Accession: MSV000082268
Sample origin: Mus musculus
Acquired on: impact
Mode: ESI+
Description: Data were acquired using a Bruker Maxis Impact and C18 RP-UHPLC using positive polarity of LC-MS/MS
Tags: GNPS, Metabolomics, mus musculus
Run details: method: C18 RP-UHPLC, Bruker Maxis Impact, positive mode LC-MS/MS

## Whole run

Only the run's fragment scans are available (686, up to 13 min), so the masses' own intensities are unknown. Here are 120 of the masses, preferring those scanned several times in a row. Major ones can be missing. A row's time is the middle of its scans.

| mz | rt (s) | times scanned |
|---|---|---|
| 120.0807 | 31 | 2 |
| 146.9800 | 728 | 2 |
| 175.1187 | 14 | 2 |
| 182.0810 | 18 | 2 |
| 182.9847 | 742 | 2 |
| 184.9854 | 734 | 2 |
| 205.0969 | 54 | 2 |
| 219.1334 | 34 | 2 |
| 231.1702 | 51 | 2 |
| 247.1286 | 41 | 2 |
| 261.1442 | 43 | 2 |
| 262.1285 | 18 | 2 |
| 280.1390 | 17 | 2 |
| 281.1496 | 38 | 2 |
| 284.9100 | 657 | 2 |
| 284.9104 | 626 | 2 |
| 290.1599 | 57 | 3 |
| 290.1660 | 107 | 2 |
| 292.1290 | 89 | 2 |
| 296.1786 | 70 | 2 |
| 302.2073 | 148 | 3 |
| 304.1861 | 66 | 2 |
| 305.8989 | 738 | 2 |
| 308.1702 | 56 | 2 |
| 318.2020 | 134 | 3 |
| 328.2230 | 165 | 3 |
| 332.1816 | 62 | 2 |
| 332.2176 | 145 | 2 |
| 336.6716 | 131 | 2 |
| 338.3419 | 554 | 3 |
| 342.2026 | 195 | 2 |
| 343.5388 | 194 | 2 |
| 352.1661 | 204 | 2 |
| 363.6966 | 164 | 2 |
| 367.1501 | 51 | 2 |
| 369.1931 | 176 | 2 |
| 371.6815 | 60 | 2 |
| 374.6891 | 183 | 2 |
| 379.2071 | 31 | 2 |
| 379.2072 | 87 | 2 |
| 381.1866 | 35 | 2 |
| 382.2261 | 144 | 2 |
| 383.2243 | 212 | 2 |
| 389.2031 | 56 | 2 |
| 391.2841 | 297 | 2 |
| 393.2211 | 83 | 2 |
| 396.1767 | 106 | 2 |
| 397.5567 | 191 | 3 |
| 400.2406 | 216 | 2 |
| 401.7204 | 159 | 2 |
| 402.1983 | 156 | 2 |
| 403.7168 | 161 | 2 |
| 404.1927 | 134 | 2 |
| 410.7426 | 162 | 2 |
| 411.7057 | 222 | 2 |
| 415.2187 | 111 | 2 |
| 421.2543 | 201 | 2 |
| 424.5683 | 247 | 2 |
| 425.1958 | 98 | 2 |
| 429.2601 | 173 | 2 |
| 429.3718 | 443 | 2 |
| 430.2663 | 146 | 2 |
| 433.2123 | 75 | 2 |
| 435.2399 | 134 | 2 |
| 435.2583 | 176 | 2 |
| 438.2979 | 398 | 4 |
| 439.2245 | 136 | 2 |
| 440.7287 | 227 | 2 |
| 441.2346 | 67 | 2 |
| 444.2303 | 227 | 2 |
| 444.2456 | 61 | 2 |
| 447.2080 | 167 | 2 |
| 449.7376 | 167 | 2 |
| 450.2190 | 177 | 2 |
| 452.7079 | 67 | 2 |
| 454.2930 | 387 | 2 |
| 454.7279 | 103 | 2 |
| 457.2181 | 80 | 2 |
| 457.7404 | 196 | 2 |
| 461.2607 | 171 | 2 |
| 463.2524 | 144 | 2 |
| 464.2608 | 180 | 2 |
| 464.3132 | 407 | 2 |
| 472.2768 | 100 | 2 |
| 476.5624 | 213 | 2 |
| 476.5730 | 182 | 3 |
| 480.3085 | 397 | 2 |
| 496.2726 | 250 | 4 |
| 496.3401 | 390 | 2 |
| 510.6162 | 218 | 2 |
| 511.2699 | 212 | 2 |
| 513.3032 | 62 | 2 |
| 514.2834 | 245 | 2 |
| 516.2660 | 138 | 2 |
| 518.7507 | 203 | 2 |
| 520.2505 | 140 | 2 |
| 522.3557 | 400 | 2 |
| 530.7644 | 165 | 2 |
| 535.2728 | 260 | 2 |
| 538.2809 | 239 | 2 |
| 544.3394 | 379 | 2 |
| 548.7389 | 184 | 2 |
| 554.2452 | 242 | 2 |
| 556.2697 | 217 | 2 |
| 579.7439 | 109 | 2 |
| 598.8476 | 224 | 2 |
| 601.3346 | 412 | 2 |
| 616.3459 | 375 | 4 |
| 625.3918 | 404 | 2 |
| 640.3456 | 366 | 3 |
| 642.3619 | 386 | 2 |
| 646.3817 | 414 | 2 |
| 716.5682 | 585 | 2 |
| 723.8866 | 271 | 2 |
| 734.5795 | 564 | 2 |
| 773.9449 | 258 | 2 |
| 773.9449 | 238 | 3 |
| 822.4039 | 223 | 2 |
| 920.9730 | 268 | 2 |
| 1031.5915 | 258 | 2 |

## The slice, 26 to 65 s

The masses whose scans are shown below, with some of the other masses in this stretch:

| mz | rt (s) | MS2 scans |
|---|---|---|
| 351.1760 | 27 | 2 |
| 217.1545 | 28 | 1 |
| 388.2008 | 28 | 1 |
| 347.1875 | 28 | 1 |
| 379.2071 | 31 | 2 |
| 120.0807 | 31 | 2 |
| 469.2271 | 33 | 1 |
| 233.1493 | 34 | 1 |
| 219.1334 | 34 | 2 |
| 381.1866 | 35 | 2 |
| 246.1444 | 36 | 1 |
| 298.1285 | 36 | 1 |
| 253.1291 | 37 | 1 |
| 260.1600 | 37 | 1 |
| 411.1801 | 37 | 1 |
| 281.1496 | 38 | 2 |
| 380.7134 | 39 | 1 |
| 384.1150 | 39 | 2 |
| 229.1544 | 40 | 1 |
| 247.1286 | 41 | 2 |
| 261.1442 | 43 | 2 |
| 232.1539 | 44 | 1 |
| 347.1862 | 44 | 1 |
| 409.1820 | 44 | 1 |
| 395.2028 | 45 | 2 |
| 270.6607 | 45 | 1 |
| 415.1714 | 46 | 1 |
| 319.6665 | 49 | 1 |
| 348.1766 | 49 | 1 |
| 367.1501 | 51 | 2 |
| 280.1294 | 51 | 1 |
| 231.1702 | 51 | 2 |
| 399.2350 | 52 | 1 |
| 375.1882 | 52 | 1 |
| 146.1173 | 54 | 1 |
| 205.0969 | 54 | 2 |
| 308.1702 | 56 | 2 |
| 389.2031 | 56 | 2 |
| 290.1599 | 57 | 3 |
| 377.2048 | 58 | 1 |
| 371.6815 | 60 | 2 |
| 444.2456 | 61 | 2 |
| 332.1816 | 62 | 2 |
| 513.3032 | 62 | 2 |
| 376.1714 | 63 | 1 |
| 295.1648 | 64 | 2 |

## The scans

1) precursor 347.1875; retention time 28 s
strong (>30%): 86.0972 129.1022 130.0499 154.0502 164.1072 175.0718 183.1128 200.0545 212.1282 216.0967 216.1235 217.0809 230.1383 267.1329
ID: Tentative composition C18H24FN4O2+.

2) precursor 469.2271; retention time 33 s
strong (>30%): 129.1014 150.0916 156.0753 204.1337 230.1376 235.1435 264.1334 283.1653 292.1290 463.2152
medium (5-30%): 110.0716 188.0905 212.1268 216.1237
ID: Low-mass fragments fit 150.0916 C9H12NO+.

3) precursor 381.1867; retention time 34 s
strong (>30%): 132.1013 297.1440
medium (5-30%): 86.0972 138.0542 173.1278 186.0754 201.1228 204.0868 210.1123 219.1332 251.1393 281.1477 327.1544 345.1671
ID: Ion C15H29N2O9+, likely [M+H]+ of C15H28N2O9; structure open.
Annotated peaks: 86.0972 C5H12N+; 132.1013 C6H14NO2+; 138.0542 C7H8NO2+; 173.1278 C8H17N2O2+; 186.0754 C8H12NO4+; 201.1228 C9H17N2O3+; 204.0868 C8H14NO5+; 219.1332 C9H19N2O4+; 251.1393 C13H19N2O3+; 297.1440 C14H21N2O5+; 327.1544 C15H23N2O6+

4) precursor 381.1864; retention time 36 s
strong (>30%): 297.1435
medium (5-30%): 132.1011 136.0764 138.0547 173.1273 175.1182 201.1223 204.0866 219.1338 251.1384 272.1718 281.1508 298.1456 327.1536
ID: Ion C15H29N2O9+, likely [M+H]+ of C15H28N2O9; structure open.
Annotated peaks: 132.1011 C6H14NO2+; 136.0764 C8H10NO+; 138.0547 C7H8NO2+; 201.1223 C9H17N2O3+; 204.0866 C8H14NO5+; 219.1338 C9H19N2O4+; 251.1384 C13H19N2O3+; 297.1435 C14H21N2O5+; 327.1536 C15H23N2O6+

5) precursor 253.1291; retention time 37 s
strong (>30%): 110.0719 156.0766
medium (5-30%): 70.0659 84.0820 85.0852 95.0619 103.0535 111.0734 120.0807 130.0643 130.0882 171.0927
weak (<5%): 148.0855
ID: Tentatively Pro-His, O=C(O)C(Cc1cnc[nH]1)NC(=O)C1CCCN1 or a related isomer (C11H16N4O3, [M+H]+). Class: Carboxylic acids and derivatives.
Annotated peaks: 70.0659 C4H8N+; 103.0535 C8H7+; 110.0719 C5H8N3+; 130.0643 C9H8N+; 156.0766 C6H10N3O2+

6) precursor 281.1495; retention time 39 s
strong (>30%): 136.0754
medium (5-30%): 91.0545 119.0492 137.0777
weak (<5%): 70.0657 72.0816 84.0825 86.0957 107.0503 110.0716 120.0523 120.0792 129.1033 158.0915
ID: [M+H]+ of Tyrosyl-Valine (C14H20N2O4); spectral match. CC(C)C(NC(=O)C(N)Cc1ccc(O)cc1)C(=O)O Stereochemistry is not determined. Belongs to Organic acids and derivatives / Carboxylic acids and derivatives.
Annotated peaks: 70.0657 C4H8N+; 72.0816 C4H10N+ valine immonium; 86.0957 C5H12N+; 91.0545 C7H7+ benzyl/tropylium; 119.0492 C8H7O+; 136.0754 C8H10NO+ tyrosine immonium

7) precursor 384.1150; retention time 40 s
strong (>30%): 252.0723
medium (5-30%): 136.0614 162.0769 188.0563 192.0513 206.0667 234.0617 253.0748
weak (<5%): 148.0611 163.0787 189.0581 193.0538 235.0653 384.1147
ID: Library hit: S-N6-succinyladenosine; C14H17N5O8; [M+H]+; O=C(O)CC(Nc1ncnc2c1ncn2C1OC(CO)C(O)C1O)C(=O)O. A positional isomer or stereoisomer could give the same spectrum.
Annotated peaks: 136.0614 C5H6N5+ protonated adenine; 188.0563 C8H6N5O+; 192.0513 C7H6N5O2+; 234.0617 C9H8N5O3+; 252.0723 C9H10N5O4+ (piece *n1cnc2c(NC(CC(=O)O)C(=O)O)ncnc21); 384.1147 precursor

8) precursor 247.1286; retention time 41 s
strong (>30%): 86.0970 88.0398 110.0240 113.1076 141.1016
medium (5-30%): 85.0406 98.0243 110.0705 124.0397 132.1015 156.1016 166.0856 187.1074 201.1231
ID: Tentative: aspartylleucine (C10H18N2O5, [M+H]+), CC(C)CC(NC(=O)C(N)CC(=O)O)C(=O)O, or a close isomer. (Organic acids and derivatives / Carboxylic acids and derivatives).
Annotated peaks: 85.0406 C3H5N2O+; 86.0970 C5H12N+; 88.0398 C3H6NO2+; 98.0243 C4H4NO2+; 110.0240 C5H4NO2+; 113.1076 C6H13N2+; 124.0397 C6H6NO2+; 132.1015 C6H14NO2+; 141.1016 C7H13N2O+; 156.1016 C8H14NO2+; 166.0856 C9H12NO2+; 187.1074 C8H15N2O3+; 201.1231 C9H17N2O3+

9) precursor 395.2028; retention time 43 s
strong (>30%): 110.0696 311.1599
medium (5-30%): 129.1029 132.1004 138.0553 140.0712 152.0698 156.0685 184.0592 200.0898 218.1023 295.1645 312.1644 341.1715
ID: Ion C16H31N2O9+, likely [M+H]+ of C16H30N2O9; structure open. Class: Carboxylic acids and derivatives.
Annotated peaks: 138.0553 C7H8NO2+; 140.0712 C7H10NO2+; 152.0698 C8H10NO2+; 156.0685 C10H8N2+•; 218.1023 C9H16NO5+; 295.1645 C15H23N2O4+; 311.1599 C15H23N2O5+; 341.1715 C16H25N2O6+

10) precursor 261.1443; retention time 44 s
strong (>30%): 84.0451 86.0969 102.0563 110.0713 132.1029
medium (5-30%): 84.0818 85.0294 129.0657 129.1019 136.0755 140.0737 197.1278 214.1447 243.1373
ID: Ion C11H21N2O5+, likely [M+H]+ of C11H20N2O5; structure open. A better scan would help confirm this.
Annotated peaks: 84.0451 C4H6NO+; 86.0969 C5H12N+; 129.0657 C5H9N2O2+; 136.0755 C8H10NO+; 197.1278 C10H17N2O2+

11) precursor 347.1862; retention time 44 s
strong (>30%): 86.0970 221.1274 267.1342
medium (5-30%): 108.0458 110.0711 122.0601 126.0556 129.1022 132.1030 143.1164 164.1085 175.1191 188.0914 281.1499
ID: Low-mass fragments fit 122.0601 C7H8NO+, 110.0711 C5H8N3+, 86.0970 C5H12N+.

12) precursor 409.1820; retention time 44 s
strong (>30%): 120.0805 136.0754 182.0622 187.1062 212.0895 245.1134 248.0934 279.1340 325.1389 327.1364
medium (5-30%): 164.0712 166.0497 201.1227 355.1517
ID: Tentative composition C16H29N2O10+. The call may need more than this one scan.
Annotated peaks: 136.0754 C8H10NO+; 164.0712 C9H10NO2+; 166.0497 C8H8NO3+; 201.1227 C9H17N2O3+; 245.1134 C10H17N2O5+; 279.1340 C14H19N2O4+; 325.1389 C15H21N2O6+

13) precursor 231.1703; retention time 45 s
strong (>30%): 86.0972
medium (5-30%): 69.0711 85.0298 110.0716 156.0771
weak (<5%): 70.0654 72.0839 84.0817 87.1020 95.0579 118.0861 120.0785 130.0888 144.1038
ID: Ion C11H23N2O3+, likely [M+H]+ of C11H22N2O3; structure open. Class: Carboxylic acids and derivatives. A better scan would help confirm this.
Annotated peaks: 86.0972 C5H12N+

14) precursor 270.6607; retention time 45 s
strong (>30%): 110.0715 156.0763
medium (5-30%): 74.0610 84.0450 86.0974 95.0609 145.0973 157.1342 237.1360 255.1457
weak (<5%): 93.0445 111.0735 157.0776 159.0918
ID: Not annotated.

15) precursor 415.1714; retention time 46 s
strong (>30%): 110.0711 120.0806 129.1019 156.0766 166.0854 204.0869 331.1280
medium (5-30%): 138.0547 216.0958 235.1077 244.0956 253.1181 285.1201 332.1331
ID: Losses from the precursor: C6H10O5 to 253.1181, C6H12O6 to 235.1077. Low-mass fragments fit 156.0766 C6H10N3O2+, 138.0547 C7H8NO2+, 110.0711 C5H8N3+.

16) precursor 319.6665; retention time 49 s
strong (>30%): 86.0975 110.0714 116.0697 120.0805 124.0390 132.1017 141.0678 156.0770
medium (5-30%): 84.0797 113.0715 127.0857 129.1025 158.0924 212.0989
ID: Low-mass fragments fit 113.0715 C5H9N2O+, 110.0714 C5H8N3+.

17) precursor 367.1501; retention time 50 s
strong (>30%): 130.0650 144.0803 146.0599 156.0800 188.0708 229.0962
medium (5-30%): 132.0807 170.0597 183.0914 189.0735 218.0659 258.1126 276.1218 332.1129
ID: Level 3: C17H22N2O7 | [M+H]+ | 1-beta-D-Glucopyranosyl-L-tryptophan or isomer | NC(Cc1cn(C2OC(CO)C(O)C(O)C2O)c2ccccc12)C(=O)O.
Annotated peaks: 130.0650 C9H8N+; 132.0807 C9H10N+; 144.0803 C10H10N+; 146.0599 C9H8NO+; 156.0800 C11H10N+; 170.0597 C11H8NO+; 183.0914 C12H11N2+; 188.0708 C11H10NO2+; 218.0659 C8H12NO6+; 229.0962 C13H13N2O2+; 258.1126 C15H16NO3+; 276.1218 C15H18NO4+; 332.1129 C17H18NO6+

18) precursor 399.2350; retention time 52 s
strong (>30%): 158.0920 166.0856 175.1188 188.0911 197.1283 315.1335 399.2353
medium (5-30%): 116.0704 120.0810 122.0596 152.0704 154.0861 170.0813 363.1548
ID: [M+H]+ of C17H30N6O5; probably Pyroglutamylisoleucylarginine, CCC(C)C(NC(=O)C1CCC(=O)N1)C(=O)NC(CCCN=C(N)N)C(=O)O or a near isomer.
Annotated peaks: 116.0704 C5H10NO2+; 122.0596 C7H8NO+; 152.0704 C8H10NO2+; 154.0861 C8H12NO2+; 158.0920 C6H12N3O2+; 166.0856 C9H12NO2+; 170.0813 C8H12NO3+; 175.1188 C6H15N4O2+; 188.0911 C8H14NO4+; 197.1283 C10H17N2O2+; 399.2353 precursor
Chance of each structure for C17H30N6O5 [M+H]+: 0.42 Pyroglutamylisoleucylarginine, CCC(C)C(NC(=O)C1CCC(=O)N1)C(=O)NC(CCCN=C(N)N)C(=O)O; 0.34 CC(C)CC(NC(=O)C1CCC(=O)N1)C(=O)NC(CCCN=C(N)N)C(=O)O; 0.24 other

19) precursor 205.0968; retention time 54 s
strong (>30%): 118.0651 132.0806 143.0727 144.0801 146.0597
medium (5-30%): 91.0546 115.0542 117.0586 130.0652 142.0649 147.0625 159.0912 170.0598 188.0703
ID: Putatively Tryptophan (C11H12N2O2, [M+H]+): NC(Cc1c[nH]c2ccccc12)C(=O)O. Class: Indoles and derivatives.
Annotated peaks: 91.0546 C7H7+; 115.0542 C9H7+; 118.0651 C8H8N+ (piece *c1c[nH]c2ccccc12); 130.0652 C9H8N+ indolylmethyl (quinolinium); 132.0806 C9H10N+ (piece *Cc1c[nH]c2ccccc12); 142.0649 C10H8N+; 143.0727 C10H9N+•; 144.0801 C10H10N+; 146.0597 C9H8NO+; 159.0912 C10H11N2+ tryptophan immonium; 170.0598 C11H8NO+; 188.0703 C11H10NO2+

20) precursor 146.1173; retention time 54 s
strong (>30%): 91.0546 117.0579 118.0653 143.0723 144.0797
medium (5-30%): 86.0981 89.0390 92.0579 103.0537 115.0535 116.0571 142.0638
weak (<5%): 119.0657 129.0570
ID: Ion formula C7H16NO2+; adduct and structure open. Much of the strong signal is not assigned to this ion.

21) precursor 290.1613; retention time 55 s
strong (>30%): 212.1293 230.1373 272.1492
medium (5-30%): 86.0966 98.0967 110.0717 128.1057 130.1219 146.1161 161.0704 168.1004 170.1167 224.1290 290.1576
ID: Low-mass fragments fit 98.0967 C6H12N+, 86.0966 C5H12N+.

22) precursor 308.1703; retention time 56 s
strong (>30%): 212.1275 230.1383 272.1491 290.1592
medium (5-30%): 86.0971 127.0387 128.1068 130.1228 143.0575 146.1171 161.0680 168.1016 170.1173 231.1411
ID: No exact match. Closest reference: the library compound, CC(C)(C)C(N)C(=O)OCC(=O)C(O)C(O)C(O)CO ([M+H]+ 294.1547), shifted by +14.0157 (+CH2). Likely C13H25NO7, observed as [M+H]+. Treat the relationship as a lead only.
Annotated peaks: 86.0971 C5H12N+; 128.1068 C7H14NO+; 130.1228 C7H16NO+; 146.1171 C7H16NO2+; 168.1016 C9H14NO2+; 170.1173 C9H16NO2+; 212.1275 C11H18NO3+; 230.1383 C11H20NO4+; 272.1491 C13H22NO5+; 290.1592 C13H24NO6+

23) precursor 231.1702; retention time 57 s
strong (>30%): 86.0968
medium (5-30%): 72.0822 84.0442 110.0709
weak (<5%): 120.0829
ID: Ion C11H23N2O3+, likely [M+H]+ of C11H22N2O3; structure open. Class: Carboxylic acids and derivatives.
Annotated peaks: 84.0442 C4H6NO+; 86.0968 C5H12N+

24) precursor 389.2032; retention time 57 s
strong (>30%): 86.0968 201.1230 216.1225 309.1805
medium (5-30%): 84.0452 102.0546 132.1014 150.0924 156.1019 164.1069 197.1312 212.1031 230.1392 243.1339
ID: Tentative composition C16H29N4O7+.
Annotated peaks: 84.0452 C4H6NO+; 86.0968 C5H12N+; 102.0546 C4H8NO2+; 132.1014 C6H14NO2+; 156.1019 C8H14NO2+; 164.1069 C10H14NO+; 201.1230 C9H17N2O3+; 212.1031 C9H14N3O3+; 216.1225 C10H18NO4+; 230.1392 C11H20NO4+; 243.1339 C11H19N2O4+
Chance of each structure for C16H28N4O7 [M+H]+: 0.15 Gln-Glu-Ile, CCC(C)C(NC(=O)C(CCC(=O)O)NC(=O)C(N)CCC(N)=O)C(=O)O; 0.11 Glu-Gln-Leu, CC(C)CC(NC(=O)C(CCC(N)=O)NC(=O)C(N)CCC(=O)O)C(=O)O; 0.05 Gln-Glu-Leu, CC(C)CC(NC(=O)C(CCC(=O)O)NC(=O)C(N)CCC(N)=O)C(=O)O; 0.69 other

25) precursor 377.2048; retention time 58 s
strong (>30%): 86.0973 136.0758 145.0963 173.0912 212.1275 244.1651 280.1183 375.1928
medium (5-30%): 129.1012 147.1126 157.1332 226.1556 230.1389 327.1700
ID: Low-mass fragments fit 157.1332 C8H17N2O+, 147.1126 C6H15N2O2+, 136.0758 C8H10NO+.

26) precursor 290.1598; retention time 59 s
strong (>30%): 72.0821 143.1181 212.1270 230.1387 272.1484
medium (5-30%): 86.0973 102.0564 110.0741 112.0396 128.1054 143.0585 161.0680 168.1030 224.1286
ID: Elutes with scan 22, and the two masses fit one molecule, C13H25NO7, as [M+H]+ there and [M+H-H2O]+ here. So this ion is probably C13H24NO6+.
Annotated peaks: 86.0973 C5H12N+; 112.0396 C5H6NO2+; 212.1270 C11H18NO3+; 224.1286 C12H18NO3+; 230.1387 C11H20NO4+; 272.1484 C13H22NO5+

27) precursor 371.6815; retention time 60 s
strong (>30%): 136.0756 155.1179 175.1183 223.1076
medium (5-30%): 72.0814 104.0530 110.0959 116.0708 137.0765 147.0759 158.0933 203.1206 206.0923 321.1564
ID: Low-mass fragments fit 155.1179 C8H15N2O+, 147.0759 C5H11N2O3+, 136.0756 C8H10NO+, 116.0708 C5H10NO2+, 110.0959 C7H12N+, 72.0814 C4H10N+.

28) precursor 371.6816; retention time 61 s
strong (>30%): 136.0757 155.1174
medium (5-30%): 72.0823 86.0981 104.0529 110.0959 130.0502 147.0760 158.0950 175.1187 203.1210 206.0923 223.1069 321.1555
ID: Low-mass fragments fit 147.0760 C5H11N2O3+, 136.0757 C8H10NO+, 130.0502 C5H8NO3+, 110.0959 C7H12N+.

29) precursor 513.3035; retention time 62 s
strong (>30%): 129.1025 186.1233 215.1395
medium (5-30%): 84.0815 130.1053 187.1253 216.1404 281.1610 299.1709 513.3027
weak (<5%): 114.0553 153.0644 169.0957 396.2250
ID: Ion C23H41N6O7+, likely [M+H]+ of C23H40N6O7; structure open.
Annotated peaks: 84.0815 C5H10N+; 186.1233 C8H16N3O2+; 215.1395 C10H19N2O3+; 281.1610 C13H21N4O3+; 299.1709 C13H23N4O4+; 513.3027 precursor
Chance of each structure for C23H40N6O7 [M+H]+: 0.13 CC(=O)NC(C)C(=O)NCC(=O)NC(CCCCN)C(=O)N1CCCC1C(=O)NC(C(=O)O)C(C)C (in silico); 0.87 other

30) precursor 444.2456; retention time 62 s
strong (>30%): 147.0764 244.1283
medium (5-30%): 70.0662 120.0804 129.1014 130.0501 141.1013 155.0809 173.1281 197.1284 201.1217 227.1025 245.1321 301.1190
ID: Ion C19H34N5O7+, likely [M+H]+ of C19H33N5O7; structure open. A better scan would help confirm this.
Annotated peaks: 130.0501 C5H8NO3+; 141.1013 C7H13N2O+; 147.0764 C5H11N2O3+; 155.0809 C7H11N2O2+; 173.1281 C8H17N2O2+; 197.1284 C10H17N2O2+; 227.1025 C10H15N2O4+; 244.1283 C10H18N3O4+; 301.1190 C16H17N2O4+
Chance of each structure for C19H33N5O7 [M+H]+: 0.11 CCC(C)C(NC(=O)C(N)CO)C(=O)N1CCCC1C(=O)NC(CCC(N)=O)C(=O)O (in silico); 0.06 CC(C)CC(NC(=O)C(N)CO)C(=O)N1CCCC1C(=O)NC(CCC(N)=O)C(=O)O (in silico); 0.83 other

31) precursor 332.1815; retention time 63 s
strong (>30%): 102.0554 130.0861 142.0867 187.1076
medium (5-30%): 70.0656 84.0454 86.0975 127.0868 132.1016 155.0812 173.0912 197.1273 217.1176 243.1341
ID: Ion C14H26N3O6+, likely [M+H]+ of C14H25N3O6; structure open.
Annotated peaks: 70.0656 C4H8N+; 102.0554 C4H8NO2+; 127.0868 C6H11N2O+; 130.0861 C6H12NO2+; 132.1016 C6H14NO2+; 142.0867 C7H12NO2+; 155.0812 C7H11N2O2+; 173.0912 C7H13N2O3+; 187.1076 C8H15N2O3+; 217.1176 C9H17N2O4+; 243.1341 C11H19N2O4+

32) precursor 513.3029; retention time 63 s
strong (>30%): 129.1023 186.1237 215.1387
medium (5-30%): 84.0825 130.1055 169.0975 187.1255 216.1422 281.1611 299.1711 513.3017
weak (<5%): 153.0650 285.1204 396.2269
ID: Ion C23H41N6O7+, likely [M+H]+ of C23H40N6O7; structure open.
Annotated peaks: 169.0975 C8H13N2O2+; 186.1237 C8H16N3O2+; 215.1387 C10H19N2O3+; 281.1611 C13H21N4O3+; 299.1711 C13H23N4O4+; 513.3017 precursor
Chance of each structure for C23H40N6O7 [M+H]+: 0.13 CC(=O)NC(C)C(=O)NCC(=O)NC(CCCCN)C(=O)N1CCCC1C(=O)NC(C(=O)O)C(C)C (in silico); 0.87 other

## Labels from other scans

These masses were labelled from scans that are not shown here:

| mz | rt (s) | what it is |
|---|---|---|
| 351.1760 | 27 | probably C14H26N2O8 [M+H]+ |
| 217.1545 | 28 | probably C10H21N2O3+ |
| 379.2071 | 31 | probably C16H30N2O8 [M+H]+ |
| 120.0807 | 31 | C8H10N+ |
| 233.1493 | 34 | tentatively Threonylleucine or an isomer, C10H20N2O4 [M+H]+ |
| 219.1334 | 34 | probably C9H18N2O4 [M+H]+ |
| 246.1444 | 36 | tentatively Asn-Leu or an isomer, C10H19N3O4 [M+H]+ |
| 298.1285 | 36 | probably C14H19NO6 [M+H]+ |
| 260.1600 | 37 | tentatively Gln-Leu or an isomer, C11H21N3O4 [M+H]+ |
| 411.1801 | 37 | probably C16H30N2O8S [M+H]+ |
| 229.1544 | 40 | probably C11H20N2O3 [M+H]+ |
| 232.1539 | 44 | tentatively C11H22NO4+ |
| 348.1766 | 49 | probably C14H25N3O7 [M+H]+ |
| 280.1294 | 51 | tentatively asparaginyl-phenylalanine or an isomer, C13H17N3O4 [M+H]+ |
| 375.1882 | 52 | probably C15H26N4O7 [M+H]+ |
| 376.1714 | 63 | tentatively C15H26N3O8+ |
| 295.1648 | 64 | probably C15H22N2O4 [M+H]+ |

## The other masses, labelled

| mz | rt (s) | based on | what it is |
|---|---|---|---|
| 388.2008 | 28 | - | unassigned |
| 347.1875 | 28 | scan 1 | tentatively C18H24FN4O2+ |
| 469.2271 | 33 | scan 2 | unassigned |
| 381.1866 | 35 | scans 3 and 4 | probably C15H28N2O9 [M+H]+ |
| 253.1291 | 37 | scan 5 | tentatively Pro-His or an isomer, C11H16N4O3 [M+H]+ |
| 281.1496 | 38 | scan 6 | putatively Tyrosyl-Valine, C14H20N2O4 [M+H]+ |
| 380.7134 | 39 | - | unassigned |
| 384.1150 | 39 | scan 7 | putatively S-N6-succinyladenosine, C14H17N5O8 [M+H]+ |
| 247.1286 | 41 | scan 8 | tentatively aspartylleucine or an isomer, C10H18N2O5 [M+H]+ |
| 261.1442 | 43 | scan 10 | probably C11H20N2O5 [M+H]+ |
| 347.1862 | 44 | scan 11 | unassigned |
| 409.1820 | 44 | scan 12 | tentatively C16H29N2O10+ |
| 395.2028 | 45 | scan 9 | probably C16H30N2O9 [M+H]+ |
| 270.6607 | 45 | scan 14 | unassigned |
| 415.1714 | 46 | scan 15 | unassigned |
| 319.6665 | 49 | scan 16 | unassigned |
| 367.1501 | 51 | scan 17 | tentatively 1-beta-D-Glucopyranosyl-L-tryptophan or an isomer, C17H22N2O7 [M+H]+ |
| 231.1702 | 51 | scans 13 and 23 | probably C11H22N2O3 [M+H]+ |
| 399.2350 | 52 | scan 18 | likely Pyroglutamylisoleucylarginine or an isomer, C17H30N6O5 [M+H]+ |
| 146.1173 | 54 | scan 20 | probably C7H16NO2+ (the spectrum may be mixed) |
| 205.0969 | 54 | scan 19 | putatively Tryptophan, C11H12N2O2 [M+H]+ |
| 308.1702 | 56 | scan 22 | probably C13H25NO7 [M+H]+ |
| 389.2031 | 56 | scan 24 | tentatively C16H29N4O7+ |
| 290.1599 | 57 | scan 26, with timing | probably [M+H-H2O]+ of the molecule that gives 308.1702 (C13H25NO7) |
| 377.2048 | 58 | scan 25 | unassigned |
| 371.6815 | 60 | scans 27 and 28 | unassigned |
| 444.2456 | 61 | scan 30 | probably C19H33N5O7 [M+H]+ |
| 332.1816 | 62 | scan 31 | probably C14H25N3O6 [M+H]+ |
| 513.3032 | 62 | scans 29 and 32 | probably C23H40N6O7 [M+H]+ |

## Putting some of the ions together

- At 56 s, 2 masses probably come from one molecule, C13H25NO7: 308.1702 [M+H]+ and 290.1599 [M+H-H2O]+.